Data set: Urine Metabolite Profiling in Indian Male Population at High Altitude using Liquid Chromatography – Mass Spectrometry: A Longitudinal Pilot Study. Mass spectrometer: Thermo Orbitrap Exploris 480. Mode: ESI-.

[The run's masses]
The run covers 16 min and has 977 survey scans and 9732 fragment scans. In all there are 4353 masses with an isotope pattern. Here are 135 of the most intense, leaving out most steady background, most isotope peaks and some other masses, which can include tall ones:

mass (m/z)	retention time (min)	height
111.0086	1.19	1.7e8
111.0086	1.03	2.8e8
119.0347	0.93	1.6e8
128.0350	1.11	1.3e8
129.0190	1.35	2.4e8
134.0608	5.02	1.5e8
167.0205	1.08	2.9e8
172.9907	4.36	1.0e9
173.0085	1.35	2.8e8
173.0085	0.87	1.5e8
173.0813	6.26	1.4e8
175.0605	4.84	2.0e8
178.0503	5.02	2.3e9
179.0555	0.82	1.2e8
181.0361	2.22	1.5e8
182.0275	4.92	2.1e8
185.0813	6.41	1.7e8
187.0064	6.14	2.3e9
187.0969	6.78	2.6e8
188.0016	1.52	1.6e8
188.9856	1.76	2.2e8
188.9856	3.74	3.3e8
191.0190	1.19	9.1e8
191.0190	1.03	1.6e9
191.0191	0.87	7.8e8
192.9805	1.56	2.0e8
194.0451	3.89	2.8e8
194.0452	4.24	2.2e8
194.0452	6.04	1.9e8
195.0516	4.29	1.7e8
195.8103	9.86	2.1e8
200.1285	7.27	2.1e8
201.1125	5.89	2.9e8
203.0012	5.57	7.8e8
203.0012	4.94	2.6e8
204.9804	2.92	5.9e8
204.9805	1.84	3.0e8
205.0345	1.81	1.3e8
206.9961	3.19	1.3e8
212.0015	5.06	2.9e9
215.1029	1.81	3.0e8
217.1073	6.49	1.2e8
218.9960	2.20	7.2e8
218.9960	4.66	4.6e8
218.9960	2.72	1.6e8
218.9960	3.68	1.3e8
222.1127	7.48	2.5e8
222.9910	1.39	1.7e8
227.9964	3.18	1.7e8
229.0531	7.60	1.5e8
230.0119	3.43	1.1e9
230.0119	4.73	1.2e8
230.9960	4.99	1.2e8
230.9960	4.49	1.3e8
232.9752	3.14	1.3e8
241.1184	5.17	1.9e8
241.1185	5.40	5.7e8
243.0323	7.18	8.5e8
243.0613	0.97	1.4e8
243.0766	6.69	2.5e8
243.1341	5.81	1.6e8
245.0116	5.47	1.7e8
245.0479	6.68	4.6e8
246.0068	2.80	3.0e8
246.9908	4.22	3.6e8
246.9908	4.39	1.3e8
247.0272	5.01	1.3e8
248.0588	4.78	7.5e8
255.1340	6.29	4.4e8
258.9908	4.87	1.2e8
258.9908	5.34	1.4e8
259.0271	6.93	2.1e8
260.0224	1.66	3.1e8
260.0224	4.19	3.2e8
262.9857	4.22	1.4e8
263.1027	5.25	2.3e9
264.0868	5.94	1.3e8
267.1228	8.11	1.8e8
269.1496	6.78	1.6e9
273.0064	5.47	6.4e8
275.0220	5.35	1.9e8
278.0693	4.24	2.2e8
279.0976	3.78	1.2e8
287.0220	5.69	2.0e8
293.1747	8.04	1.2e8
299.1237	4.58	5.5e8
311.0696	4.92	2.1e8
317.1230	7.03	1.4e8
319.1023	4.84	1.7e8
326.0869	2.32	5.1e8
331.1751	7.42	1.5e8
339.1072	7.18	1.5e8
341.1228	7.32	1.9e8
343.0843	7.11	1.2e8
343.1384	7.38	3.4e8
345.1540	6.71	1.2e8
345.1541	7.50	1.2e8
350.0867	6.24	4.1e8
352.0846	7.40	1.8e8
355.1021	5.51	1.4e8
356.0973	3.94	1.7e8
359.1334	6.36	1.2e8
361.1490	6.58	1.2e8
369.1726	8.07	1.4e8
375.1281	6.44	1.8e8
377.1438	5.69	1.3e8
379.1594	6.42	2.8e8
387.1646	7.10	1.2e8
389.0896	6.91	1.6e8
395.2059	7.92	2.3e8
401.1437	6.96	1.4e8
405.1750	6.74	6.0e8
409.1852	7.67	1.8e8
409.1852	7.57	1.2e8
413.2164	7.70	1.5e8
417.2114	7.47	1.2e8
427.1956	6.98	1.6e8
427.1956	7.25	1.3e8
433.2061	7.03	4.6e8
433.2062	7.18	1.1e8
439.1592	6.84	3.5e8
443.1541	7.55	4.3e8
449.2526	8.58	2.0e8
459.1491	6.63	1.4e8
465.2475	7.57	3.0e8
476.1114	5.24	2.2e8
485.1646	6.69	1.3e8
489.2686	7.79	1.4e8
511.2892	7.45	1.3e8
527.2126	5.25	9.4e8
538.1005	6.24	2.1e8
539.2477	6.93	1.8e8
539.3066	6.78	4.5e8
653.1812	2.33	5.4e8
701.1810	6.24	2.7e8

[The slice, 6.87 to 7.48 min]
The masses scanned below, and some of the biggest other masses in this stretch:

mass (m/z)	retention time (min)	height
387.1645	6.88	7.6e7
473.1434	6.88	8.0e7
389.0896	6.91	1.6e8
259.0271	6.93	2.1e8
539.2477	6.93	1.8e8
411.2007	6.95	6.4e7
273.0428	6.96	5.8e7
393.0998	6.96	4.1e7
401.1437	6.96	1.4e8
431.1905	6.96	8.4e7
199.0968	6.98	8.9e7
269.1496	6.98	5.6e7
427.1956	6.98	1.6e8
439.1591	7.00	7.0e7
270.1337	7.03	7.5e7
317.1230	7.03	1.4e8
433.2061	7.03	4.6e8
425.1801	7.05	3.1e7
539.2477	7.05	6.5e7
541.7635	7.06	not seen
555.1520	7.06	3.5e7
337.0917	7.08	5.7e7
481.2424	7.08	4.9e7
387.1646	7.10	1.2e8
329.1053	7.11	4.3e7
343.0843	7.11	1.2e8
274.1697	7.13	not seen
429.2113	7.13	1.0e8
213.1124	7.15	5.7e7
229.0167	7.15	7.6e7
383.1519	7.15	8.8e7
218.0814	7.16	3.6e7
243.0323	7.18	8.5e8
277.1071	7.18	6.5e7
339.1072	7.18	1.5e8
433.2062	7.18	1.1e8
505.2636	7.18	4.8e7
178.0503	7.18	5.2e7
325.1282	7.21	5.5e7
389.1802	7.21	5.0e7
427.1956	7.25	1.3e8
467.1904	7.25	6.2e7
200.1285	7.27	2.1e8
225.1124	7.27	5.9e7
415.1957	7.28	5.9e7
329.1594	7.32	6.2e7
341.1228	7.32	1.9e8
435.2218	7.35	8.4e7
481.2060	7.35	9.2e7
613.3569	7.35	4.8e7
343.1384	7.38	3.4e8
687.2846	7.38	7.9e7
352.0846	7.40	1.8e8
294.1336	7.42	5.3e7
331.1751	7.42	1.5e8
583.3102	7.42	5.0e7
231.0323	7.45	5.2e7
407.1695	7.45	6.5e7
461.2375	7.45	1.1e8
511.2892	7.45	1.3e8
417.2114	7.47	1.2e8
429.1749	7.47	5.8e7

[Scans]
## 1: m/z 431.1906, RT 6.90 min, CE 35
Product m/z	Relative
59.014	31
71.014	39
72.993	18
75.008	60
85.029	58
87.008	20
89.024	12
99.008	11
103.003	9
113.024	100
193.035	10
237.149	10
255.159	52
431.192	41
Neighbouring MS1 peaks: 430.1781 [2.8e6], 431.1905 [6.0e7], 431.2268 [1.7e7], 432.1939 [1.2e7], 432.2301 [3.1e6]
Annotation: Ion C20H31O10-, likely [M-H]- of C20H32O10; structure open.
Annotated peaks:
- 431.192 precursor
- 255.159 C14H23O4-
- 237.149 C14H21O3-
- 193.035 C6H9O7-
- 113.024 C5H5O3-
- 103.003 C3H3O4-
- 99.008 C4H3O3-
- 89.024 C3H5O3-
- 87.008 C3H3O3-
- 85.029 C4H5O2-
- 75.008 C2H3O3-
- 72.993 C2HO3-
- 71.014 C3H3O2-
- 59.014 C2H3O2-

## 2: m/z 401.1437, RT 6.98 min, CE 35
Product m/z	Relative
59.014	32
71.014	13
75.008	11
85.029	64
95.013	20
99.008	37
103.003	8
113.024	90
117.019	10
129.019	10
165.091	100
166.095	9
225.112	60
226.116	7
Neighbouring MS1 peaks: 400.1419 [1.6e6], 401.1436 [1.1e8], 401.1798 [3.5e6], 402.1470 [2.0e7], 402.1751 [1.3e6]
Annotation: Ion C18H25O10-, likely [M-H]- of C18H26O10; structure open.
Annotated peaks:
- 225.112 C12H17O4-
- 165.091 C10H13O2-
- 129.019 C5H5O4-
- 117.019 C4H5O4-
- 113.024 C5H5O3-
- 103.003 C3H3O4-
- 99.008 C4H3O3-
- 95.013 C5H3O2-
- 85.029 C4H5O2-
- 75.008 C2H3O3-
- 71.014 C3H3O2-
- 59.014 C2H3O2-

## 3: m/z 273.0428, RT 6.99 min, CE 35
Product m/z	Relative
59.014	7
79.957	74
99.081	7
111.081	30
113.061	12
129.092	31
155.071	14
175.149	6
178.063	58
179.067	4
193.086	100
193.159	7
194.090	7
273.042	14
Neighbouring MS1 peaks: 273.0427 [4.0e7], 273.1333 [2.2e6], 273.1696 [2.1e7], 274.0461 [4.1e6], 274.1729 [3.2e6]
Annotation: The ion is C11H13O6S-. Class: Organic sulfuric acids and derivatives.
Annotated peaks:
- 273.042 precursor
- 193.086 C11H13O3- (loss of SO3)
- 178.063 C10H10O3-•
- 155.071 C8H11O3-
- 113.061 C6H9O2-
- 111.081 C7H11O-
- 59.014 C2H3O2-

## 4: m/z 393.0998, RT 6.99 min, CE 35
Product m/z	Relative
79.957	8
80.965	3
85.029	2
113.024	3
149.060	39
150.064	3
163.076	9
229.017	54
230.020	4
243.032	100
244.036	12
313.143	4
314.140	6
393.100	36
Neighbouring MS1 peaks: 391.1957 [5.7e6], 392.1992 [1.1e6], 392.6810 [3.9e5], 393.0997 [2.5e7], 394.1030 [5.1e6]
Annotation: The ion is C19H21O7S-.
Annotated peaks:
- 393.100 precursor
- 313.143 C19H21O4- (loss of SO3)
- 243.032 C10H11O5S-
- 229.017 C9H9O5S-
- 163.076 C10H11O2-
- 149.060 C9H9O2-

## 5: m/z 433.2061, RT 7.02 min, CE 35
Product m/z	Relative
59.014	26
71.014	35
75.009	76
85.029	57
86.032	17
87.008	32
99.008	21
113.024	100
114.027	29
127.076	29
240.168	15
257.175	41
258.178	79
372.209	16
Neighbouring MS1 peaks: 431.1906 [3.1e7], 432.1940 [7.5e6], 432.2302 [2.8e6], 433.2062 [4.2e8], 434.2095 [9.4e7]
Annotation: Ion C20H33O10-, likely [M-H]- of C20H34O10; structure open.
Annotated peaks:
- 257.175 C14H25O4-
- 127.076 C7H11O2-
- 113.024 C5H5O3-
- 99.008 C4H3O3-
- 87.008 C3H3O3-
- 85.029 C4H5O2-
- 75.009 C2H3O3-
- 71.014 C3H3O2-
- 59.014 C2H3O2-

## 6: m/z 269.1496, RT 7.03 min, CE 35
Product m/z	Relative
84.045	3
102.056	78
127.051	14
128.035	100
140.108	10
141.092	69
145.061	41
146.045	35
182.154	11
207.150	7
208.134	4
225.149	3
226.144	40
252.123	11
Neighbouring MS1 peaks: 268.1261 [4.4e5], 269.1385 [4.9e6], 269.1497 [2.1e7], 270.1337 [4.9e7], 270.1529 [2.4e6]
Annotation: The ion is C13H21N2O4-. Class: Carboxylic acids and derivatives.
Annotated peaks:
- 252.123 C13H18NO4- (loss of NH3)
- 226.144 C12H20NO3- (loss of HNCO)
- 208.134 C12H18NO2- (loss of CH3NO2)
- 207.150 C12H19N2O- (loss of CH2O3)
- 182.154 C11H20NO- (loss of C2HNO3)
- 146.045 C5H8NO4-
- 145.061 C5H9N2O3-
- 141.092 C8H13O2-
- 140.108 C8H14NO-
- 128.035 C5H6NO3-
- 127.051 C5H7N2O2-
- 102.056 C4H8NO2-

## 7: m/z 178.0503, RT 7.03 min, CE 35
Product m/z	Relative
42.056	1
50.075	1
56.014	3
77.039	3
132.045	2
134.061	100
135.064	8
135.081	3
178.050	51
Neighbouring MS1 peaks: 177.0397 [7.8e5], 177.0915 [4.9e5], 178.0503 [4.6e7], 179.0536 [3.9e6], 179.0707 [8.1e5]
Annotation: The ion is C9H8NO3-.
Annotated peaks:
- 178.050 precursor
- 134.061 C8H8NO- (loss of CO2)

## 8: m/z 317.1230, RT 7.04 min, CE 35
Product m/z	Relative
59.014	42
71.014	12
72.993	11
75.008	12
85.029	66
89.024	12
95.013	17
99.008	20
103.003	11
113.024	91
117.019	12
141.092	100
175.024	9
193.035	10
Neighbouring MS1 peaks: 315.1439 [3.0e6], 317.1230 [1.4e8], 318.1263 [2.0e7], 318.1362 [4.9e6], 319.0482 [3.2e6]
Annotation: Ion C14H21O8-, likely [M-H]- of C14H22O8; structure open.
Annotated peaks:
- 193.035 C6H9O7-
- 175.024 C6H7O6-
- 141.092 C8H13O2-
- 117.019 C4H5O4-
- 113.024 C5H5O3-
- 103.003 C3H3O4-
- 99.008 C4H3O3-
- 95.013 C5H3O2-
- 89.024 C3H5O3-
- 85.029 C4H5O2-
- 75.008 C2H3O3-
- 72.993 C2HO3-
- 71.014 C3H3O2-
- 59.014 C2H3O2-

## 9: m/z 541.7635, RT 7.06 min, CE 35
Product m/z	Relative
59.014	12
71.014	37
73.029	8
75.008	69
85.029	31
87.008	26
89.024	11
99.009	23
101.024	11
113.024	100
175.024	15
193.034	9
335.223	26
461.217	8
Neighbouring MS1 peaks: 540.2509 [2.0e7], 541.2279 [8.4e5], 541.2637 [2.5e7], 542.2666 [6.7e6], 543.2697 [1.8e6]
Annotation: Fragments with one fitting formula: 113.024 C5H5O3-, 101.024 C4H5O3-, 99.009 C4H3O3-, 89.024 C3H5O3-, 87.008 C3H3O3-, 85.029 C4H5O2-, 75.008 C2H3O3-, 73.029 C3H5O2-, 71.014 C3H3O2-, 59.014 C2H3O2-.

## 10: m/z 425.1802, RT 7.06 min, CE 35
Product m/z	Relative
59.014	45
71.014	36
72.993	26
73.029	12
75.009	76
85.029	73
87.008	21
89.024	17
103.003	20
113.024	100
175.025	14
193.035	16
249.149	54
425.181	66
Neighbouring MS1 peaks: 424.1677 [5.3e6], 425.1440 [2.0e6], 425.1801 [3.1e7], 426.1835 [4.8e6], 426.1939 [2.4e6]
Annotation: Ion C21H29O9-, likely [M-H]- of C21H30O9; structure open.
Annotated peaks:
- 425.181 precursor
- 249.149 C15H21O3-
- 193.035 C6H9O7-
- 175.025 C6H7O6-
- 113.024 C5H5O3-
- 103.003 C3H3O4-
- 89.024 C3H5O3-
- 87.008 C3H3O3-
- 85.029 C4H5O2-
- 75.009 C2H3O3-
- 73.029 C3H5O2-
- 72.993 C2HO3-
- 71.014 C3H3O2-
- 59.014 C2H3O2-

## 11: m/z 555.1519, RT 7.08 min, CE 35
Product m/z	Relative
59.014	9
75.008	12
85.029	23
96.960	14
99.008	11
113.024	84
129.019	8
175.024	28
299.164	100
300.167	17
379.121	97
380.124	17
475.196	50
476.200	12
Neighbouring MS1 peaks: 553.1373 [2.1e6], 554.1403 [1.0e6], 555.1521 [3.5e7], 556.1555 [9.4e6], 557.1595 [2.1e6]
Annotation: The ion is C25H31O12S-.
Annotated peaks:
- 475.196 C25H31O9- (loss of SO3)
- 379.121 C19H23O6S-
- 299.164 C19H23O3-
- 175.024 C6H7O6-
- 129.019 C5H5O4-
- 113.024 C5H5O3-
- 99.008 C4H3O3-
- 96.960 HO4S-
- 85.029 C4H5O2-
- 75.008 C2H3O3-
- 59.014 C2H3O2-

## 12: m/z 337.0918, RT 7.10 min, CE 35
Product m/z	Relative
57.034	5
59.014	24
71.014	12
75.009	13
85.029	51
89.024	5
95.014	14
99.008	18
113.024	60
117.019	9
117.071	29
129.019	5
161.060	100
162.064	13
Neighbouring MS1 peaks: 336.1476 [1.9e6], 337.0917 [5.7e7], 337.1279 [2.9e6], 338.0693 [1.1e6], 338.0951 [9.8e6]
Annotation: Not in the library, but it fragments like 4-Methylumbelliferyl glucuronide (Cc1cc(=O)oc2cc(OC3OC(C(=O)O)C(O)C(O)C3O)ccc12) offset by -13.9793 = +H2 -O. That gives C16H18O8 ([M-H]-). Suggests a carbonyl reduced to CH2. The scaffold is a hypothesis.
Annotated peaks:
- 161.060 C10H9O2-
- 129.019 C5H5O4-
- 117.071 C9H9-
- 117.019 C4H5O4-
- 113.024 C5H5O3-
- 99.008 C4H3O3-
- 95.014 C5H3O2-
- 89.024 C3H5O3-
- 85.029 C4H5O2-
- 75.009 C2H3O3-
- 71.014 C3H3O2-
- 59.014 C2H3O2-
- 57.034 C3H5O-

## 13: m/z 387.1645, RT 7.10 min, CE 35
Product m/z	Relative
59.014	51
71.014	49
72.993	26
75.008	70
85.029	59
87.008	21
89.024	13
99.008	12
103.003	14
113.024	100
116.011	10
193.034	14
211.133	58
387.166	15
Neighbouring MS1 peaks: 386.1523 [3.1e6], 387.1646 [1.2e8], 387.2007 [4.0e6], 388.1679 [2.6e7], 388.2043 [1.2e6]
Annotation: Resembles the [M-H]- spectrum of 16-Glucuronide-estriol (CC12CCC3c4ccc(O)cc4CCC3C1CC(OC1OC(C(=O)O)C(O)C(O)C1O)C2O, m/z 463.1974); the precursor differs by -C6H4. So [M-H]- of C18H28O9. The link is tentative.
Annotated peaks:
- 387.166 precursor
- 211.133 C12H19O3-
- 113.024 C5H5O3-
- 99.008 C4H3O3-
- 87.008 C3H3O3-
- 85.029 C4H5O2-
- 75.008 C2H3O3-
- 72.993 C2HO3-
- 71.014 C3H3O2-
- 59.014 C2H3O2-

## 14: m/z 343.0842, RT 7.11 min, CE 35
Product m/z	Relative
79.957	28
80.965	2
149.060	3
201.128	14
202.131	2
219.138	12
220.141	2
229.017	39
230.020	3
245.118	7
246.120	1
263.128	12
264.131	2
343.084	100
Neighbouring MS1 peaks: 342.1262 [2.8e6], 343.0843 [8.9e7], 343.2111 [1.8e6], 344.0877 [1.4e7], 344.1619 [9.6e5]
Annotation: Ion C15H19O7S-, likely [M-H]- of C15H20O7S; structure open.
Ranked candidates for C15H20O7S [M-H]-:
- gamma-CEHC sulfate, Cc1c(OS(=O)(=O)O)cc2c(c1C)OC(C)(CCC(=O)O)CC2 0.15
- none of these 0.85
Annotated peaks:
- 343.084 precursor
- 263.128 C15H19O4- (loss of SO3)
- 245.118 C15H17O3- (loss of H2O4S)
- 229.017 C9H9O5S-
- 219.138 C14H19O2-
- 201.128 C14H17O-
- 149.060 C9H9O2-
- 80.965 HO3S-

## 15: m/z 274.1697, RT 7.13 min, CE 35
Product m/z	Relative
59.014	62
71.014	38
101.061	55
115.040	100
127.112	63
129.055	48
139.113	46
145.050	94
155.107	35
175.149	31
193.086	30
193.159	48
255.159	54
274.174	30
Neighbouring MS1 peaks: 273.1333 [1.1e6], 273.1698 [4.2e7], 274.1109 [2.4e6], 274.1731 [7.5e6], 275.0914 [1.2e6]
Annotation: Fragments with one fitting formula: 139.113 C9H15O-, 127.112 C8H15O-, 71.014 C3H3O2-, 59.014 C2H3O2-.

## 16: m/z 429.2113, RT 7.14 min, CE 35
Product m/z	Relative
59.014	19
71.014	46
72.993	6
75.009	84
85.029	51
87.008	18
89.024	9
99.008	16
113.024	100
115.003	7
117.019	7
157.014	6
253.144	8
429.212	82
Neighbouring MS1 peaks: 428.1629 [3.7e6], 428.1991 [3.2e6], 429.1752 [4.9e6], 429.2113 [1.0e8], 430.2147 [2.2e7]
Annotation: Ion C21H33O9-, likely [M-H]- of C21H34O9; structure open.
Annotated peaks:
- 429.212 precursor
- 253.144 C14H21O4-
- 157.014 C6H5O5-
- 117.019 C4H5O4-
- 115.003 C4H3O4-
- 113.024 C5H5O3-
- 99.008 C4H3O3-
- 89.024 C3H5O3-
- 87.008 C3H3O3-
- 85.029 C4H5O2-
- 75.009 C2H3O3-
- 72.993 C2HO3-
- 71.014 C3H3O2-
- 59.014 C2H3O2-

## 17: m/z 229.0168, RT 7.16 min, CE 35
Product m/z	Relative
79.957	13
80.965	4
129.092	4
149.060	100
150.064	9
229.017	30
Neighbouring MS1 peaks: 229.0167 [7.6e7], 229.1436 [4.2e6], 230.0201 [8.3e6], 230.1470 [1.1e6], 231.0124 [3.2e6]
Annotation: The ion is C9H9O5S-. Class: Organic sulfuric acids and derivatives.
Annotated peaks:
- 229.017 precursor
- 149.060 C9H9O2- (loss of SO3)
- 80.965 HO3S-

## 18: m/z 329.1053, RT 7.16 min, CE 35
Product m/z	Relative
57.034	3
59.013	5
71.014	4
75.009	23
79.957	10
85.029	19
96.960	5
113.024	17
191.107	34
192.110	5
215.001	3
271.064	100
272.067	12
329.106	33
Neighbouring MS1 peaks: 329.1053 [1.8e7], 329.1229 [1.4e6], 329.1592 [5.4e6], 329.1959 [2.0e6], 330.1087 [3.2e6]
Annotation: Ion C15H21O6S-, likely [M-H]- of C15H22O6S; structure open.
Annotated peaks:
- 329.106 precursor
- 271.064 C12H15O5S- (loss of C3H6O)
- 191.107 C12H15O2-
- 113.024 C5H5O3-
- 96.960 HO4S-
- 85.029 C4H5O2-
- 75.009 C2H3O3-
- 71.014 C3H3O2-
- 59.013 C2H3O2-

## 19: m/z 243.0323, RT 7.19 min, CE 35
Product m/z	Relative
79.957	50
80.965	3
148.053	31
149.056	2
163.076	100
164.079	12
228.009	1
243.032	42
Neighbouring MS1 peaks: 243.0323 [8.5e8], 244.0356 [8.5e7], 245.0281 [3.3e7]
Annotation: Ion C10H11O5S-, likely [M-H]- of C10H12O5S; structure open. Class: Organic sulfuric acids and derivatives.
Ranked candidates for C10H12O5S [M-H]-:
- eugenol sulfate, C=CCc1ccc(OS(=O)(=O)O)c(OC)c1 0.37
- none of these 0.63
Annotated peaks:
- 243.032 precursor
- 163.076 C10H11O2- (loss of SO3)
- 148.053 C9H8O2-•

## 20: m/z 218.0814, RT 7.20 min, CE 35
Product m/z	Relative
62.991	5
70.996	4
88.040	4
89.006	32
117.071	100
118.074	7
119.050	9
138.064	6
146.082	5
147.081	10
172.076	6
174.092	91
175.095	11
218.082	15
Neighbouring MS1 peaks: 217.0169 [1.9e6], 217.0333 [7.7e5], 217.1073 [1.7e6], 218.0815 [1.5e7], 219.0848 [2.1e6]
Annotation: The ion is C12H12NO3-. Class: Carboxylic acids and derivatives.
Annotated peaks:
- 218.082 precursor
- 174.092 C11H12NO- (loss of CO2)
- 172.076 C11H10NO- (loss of CH2O2)
- 147.081 C10H11O- (loss of C2HNO2)
- 119.050 C8H7O- (loss of C4H5NO2)
- 117.071 C9H9-
- 88.040 C3H6NO2-

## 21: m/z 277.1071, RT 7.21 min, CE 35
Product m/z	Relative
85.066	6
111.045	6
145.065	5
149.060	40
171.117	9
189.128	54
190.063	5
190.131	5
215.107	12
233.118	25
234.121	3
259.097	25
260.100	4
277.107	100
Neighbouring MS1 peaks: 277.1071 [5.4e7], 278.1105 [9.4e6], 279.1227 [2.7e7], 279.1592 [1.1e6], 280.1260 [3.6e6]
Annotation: Ion C15H17O5-, likely [M-H]- of C15H18O5; structure open.
Annotated peaks:
- 277.107 precursor
- 259.097 C15H15O4- (loss of H2O)
- 233.118 C14H17O3- (loss of CO2)
- 215.107 C14H15O2- (loss of CH2O3)
- 189.128 C13H17O- (loss of C2O4)
- 171.117 C13H15-
- 149.060 C9H9O2-
- 145.065 C10H9O-
- 111.045 C6H7O2-
- 85.066 C5H9O-

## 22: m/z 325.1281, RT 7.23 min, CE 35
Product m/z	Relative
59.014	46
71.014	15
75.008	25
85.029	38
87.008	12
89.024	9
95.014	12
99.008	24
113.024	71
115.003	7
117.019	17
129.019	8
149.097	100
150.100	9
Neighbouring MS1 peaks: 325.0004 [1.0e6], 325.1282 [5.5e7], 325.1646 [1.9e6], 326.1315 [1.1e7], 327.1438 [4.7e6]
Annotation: The ion is C16H21O7-.
Annotated peaks:
- 149.097 C10H13O-
- 129.019 C5H5O4-
- 117.019 C4H5O4-
- 115.003 C4H3O4-
- 113.024 C5H5O3-
- 99.008 C4H3O3-
- 95.014 C5H3O2-
- 89.024 C3H5O3-
- 87.008 C3H3O3-
- 85.029 C4H5O2-
- 75.008 C2H3O3-
- 71.014 C3H3O2-
- 59.014 C2H3O2-

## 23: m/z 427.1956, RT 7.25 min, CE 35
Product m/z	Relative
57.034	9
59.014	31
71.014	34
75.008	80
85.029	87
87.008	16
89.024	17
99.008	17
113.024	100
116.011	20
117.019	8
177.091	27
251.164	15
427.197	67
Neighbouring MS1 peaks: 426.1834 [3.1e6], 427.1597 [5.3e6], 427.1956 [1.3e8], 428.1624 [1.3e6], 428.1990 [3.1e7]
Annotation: Ion C21H31O9-, likely [M-H]- of C21H32O9; structure open.
Annotated peaks:
- 427.197 precursor
- 251.164 C15H23O3-
- 177.091 C11H13O2-
- 117.019 C4H5O4-
- 113.024 C5H5O3-
- 99.008 C4H3O3-
- 89.024 C3H5O3-
- 87.008 C3H3O3-
- 85.029 C4H5O2-
- 75.008 C2H3O3-
- 71.014 C3H3O2-
- 59.014 C2H3O2-
- 57.034 C3H5O-

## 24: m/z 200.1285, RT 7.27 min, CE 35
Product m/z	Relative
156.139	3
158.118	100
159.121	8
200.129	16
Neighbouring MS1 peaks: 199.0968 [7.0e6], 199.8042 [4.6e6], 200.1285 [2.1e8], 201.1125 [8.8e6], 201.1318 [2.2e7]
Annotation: Ion C10H18NO3-, likely [M-H]- of C10H19NO3; structure open.
Ranked candidates for C10H19NO3 [M-H]-:
- N-Acetylaminooctanoic acid, CCCCCCC(NC(C)=O)C(=O)O 0.43
- 2-acetamido-6-methylheptanoic acid, CC(=O)NC(CCCC(C)C)C(=O)O 0.05
- 2-acetamido-5,5-dimethylhexanoic acid, CC(=O)NC(CCC(C)(C)C)C(=O)O 0.04
- none of these 0.48
Annotated peaks:
- 200.129 precursor
- 158.118 C8H16NO2- (loss of C2H2O)

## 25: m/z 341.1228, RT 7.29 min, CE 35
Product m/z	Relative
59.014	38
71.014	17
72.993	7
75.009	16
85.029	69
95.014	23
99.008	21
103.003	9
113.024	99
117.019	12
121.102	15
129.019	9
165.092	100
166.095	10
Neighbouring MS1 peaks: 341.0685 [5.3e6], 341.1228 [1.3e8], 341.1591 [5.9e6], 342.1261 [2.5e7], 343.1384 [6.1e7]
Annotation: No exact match. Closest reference: P-cresol glucuronide, Cc1ccc(OC2OC(C(=O)O)C(O)C(O)C2O)cc1 ([M-H]- 283.0823), shifted by +58.0419 (+C3H6O). So [M-H]- of C16H22O8. The formula is firmer than the structure.
Annotated peaks:
- 165.092 C10H13O2-
- 129.019 C5H5O4-
- 117.019 C4H5O4-
- 113.024 C5H5O3-
- 103.003 C3H3O4-
- 99.008 C4H3O3-
- 95.014 C5H3O2-
- 85.029 C4H5O2-
- 75.009 C2H3O3-
- 72.993 C2HO3-
- 71.014 C3H3O2-
- 59.014 C2H3O2-

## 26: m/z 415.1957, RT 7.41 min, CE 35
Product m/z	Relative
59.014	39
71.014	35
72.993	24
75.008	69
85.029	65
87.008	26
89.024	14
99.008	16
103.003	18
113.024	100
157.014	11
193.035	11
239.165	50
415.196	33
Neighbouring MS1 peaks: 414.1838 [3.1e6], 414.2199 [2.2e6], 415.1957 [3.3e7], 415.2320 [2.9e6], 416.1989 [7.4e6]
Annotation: Ion C20H31O9-, likely [M-H]- of C20H32O9; structure open.
Annotated peaks:
- 415.196 precursor
- 239.165 C14H23O3-
- 193.035 C6H9O7-
- 157.014 C6H5O5-
- 113.024 C5H5O3-
- 103.003 C3H3O4-
- 99.008 C4H3O3-
- 89.024 C3H5O3-
- 87.008 C3H3O3-
- 85.029 C4H5O2-
- 75.008 C2H3O3-
- 72.993 C2HO3-
- 71.014 C3H3O2-
- 59.014 C2H3O2-

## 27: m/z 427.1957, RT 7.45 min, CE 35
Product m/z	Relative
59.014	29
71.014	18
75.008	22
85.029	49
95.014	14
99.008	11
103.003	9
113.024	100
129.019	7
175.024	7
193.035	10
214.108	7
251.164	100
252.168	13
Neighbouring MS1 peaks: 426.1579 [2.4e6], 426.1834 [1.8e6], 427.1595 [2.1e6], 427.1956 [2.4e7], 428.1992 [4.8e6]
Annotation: Ion C21H31O9-, likely [M-H]- of C21H32O9; structure open.
Annotated peaks:
- 251.164 C15H23O3-
- 193.035 C6H9O7-
- 175.024 C6H7O6-
- 129.019 C5H5O4-
- 113.024 C5H5O3-
- 103.003 C3H3O4-
- 99.008 C4H3O3-
- 95.014 C5H3O2-
- 85.029 C4H5O2-
- 75.008 C2H3O3-
- 71.014 C3H3O2-
- 59.014 C2H3O2-

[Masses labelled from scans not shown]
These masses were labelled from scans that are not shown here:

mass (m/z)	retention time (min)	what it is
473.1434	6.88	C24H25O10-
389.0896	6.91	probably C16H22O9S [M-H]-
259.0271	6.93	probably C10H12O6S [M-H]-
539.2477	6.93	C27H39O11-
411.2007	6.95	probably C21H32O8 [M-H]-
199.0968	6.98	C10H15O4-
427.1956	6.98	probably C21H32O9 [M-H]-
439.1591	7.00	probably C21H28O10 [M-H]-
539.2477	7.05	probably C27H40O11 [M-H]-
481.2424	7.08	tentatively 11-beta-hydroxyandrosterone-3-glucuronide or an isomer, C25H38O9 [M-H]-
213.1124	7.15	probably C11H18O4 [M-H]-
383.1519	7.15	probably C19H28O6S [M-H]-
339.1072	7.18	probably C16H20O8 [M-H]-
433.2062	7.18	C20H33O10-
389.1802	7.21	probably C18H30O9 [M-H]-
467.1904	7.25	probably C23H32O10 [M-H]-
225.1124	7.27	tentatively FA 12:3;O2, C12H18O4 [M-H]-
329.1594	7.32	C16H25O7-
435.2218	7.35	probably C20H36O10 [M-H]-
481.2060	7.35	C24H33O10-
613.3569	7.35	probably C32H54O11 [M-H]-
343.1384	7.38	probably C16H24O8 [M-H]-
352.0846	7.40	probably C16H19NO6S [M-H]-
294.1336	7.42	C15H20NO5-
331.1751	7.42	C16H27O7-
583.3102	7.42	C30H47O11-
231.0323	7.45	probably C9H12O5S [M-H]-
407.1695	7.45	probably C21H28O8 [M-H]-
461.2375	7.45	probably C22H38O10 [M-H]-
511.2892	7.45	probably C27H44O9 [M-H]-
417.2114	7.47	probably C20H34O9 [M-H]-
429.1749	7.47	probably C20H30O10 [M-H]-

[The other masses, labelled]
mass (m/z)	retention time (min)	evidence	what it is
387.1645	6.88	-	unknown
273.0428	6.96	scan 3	C11H13O6S-
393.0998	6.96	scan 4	C19H21O7S-
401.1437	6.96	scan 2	probably C18H26O10 [M-H]-
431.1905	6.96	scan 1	probably C20H32O10 [M-H]-
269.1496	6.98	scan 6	C13H21N2O4-
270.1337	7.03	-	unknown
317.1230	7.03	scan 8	probably C14H22O8 [M-H]-
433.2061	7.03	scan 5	probably C20H34O10 [M-H]-
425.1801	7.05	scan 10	probably C21H30O9 [M-H]-
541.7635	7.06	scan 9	unknown
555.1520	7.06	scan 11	C25H31O12S-
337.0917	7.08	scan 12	probably C16H18O8 [M-H]-
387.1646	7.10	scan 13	probably C18H28O9 [M-H]-
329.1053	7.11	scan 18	probably C15H22O6S [M-H]-
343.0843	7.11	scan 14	probably C15H20O7S [M-H]-
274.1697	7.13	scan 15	unknown
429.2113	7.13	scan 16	probably C21H34O9 [M-H]-
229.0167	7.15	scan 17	C9H9O5S-
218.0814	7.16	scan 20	C12H12NO3-
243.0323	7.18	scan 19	probably C10H12O5S [M-H]-
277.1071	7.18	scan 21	probably C15H18O5 [M-H]-
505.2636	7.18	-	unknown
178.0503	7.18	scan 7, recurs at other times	C9H8NO3- (perhaps background, or a peak's tail)
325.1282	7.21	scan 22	C16H21O7-
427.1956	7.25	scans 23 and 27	probably C21H32O9 [M-H]-
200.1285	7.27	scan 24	probably C10H19NO3 [M-H]-
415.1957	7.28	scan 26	probably C20H32O9 [M-H]-
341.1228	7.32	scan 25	probably C16H22O8 [M-H]-
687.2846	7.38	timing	probably [2M-H]- of the molecule that gives 343.1384 (C16H24O8)

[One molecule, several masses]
- At 7.38 min, 2 masses probably come from one molecule, C16H24O8: 343.1384 [M-H]- and 687.2846 [2M-H]-.